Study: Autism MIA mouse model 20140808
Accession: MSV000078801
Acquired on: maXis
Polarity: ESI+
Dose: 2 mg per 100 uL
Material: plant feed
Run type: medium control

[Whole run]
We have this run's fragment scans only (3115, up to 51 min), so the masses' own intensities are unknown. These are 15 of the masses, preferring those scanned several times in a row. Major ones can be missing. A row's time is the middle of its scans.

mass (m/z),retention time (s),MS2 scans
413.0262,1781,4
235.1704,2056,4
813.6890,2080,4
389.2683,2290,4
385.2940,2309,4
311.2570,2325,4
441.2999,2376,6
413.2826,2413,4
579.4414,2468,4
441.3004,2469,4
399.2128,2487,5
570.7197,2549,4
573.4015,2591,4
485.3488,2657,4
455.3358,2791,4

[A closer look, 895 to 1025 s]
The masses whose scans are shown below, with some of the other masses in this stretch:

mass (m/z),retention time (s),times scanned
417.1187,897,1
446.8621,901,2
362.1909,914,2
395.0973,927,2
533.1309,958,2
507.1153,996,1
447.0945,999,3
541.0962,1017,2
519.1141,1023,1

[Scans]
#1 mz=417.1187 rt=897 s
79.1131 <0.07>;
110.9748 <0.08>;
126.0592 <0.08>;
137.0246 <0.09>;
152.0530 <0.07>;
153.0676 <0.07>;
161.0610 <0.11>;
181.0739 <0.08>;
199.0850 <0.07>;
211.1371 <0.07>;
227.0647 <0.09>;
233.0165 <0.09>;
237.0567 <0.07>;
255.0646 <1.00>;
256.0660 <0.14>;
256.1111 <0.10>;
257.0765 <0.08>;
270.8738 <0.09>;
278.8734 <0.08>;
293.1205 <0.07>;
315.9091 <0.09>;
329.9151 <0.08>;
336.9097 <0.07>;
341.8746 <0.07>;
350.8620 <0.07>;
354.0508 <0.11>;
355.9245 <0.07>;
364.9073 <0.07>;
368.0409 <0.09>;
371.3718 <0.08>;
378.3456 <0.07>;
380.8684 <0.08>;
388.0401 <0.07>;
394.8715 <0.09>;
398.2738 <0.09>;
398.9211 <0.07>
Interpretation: Composition C21H21O9+; not identified further.

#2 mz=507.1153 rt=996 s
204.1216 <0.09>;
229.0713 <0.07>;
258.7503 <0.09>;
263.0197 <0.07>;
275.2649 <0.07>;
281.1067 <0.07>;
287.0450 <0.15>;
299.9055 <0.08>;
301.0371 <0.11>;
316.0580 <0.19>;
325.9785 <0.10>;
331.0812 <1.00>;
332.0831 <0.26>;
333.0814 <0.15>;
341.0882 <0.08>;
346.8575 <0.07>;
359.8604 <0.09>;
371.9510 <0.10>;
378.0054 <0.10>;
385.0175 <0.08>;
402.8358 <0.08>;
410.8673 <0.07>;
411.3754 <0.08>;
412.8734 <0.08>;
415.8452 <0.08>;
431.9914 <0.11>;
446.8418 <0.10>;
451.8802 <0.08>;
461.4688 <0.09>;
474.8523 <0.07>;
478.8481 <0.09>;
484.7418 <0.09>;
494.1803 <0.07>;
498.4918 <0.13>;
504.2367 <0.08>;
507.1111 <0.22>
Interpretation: Composition C23H23O13+; not identified further.

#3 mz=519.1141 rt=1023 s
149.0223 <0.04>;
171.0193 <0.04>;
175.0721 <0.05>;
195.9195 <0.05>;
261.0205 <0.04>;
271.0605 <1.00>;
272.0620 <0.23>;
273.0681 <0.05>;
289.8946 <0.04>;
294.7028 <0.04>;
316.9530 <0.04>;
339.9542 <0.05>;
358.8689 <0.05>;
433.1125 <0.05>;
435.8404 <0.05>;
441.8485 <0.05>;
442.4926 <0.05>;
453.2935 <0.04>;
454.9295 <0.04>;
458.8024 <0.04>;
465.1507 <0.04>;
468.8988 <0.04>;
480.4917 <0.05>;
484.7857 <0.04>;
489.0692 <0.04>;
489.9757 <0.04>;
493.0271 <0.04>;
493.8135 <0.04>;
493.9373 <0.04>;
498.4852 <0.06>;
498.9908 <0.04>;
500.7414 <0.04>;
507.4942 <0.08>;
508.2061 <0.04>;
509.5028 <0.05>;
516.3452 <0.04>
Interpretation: Composition C24H23O13+; not identified further.

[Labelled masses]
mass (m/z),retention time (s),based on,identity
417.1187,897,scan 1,C21H21O9+
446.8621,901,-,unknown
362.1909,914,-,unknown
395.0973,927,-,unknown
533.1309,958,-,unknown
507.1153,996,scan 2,C23H23O13+
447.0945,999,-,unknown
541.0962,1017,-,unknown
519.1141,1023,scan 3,C24H23O13+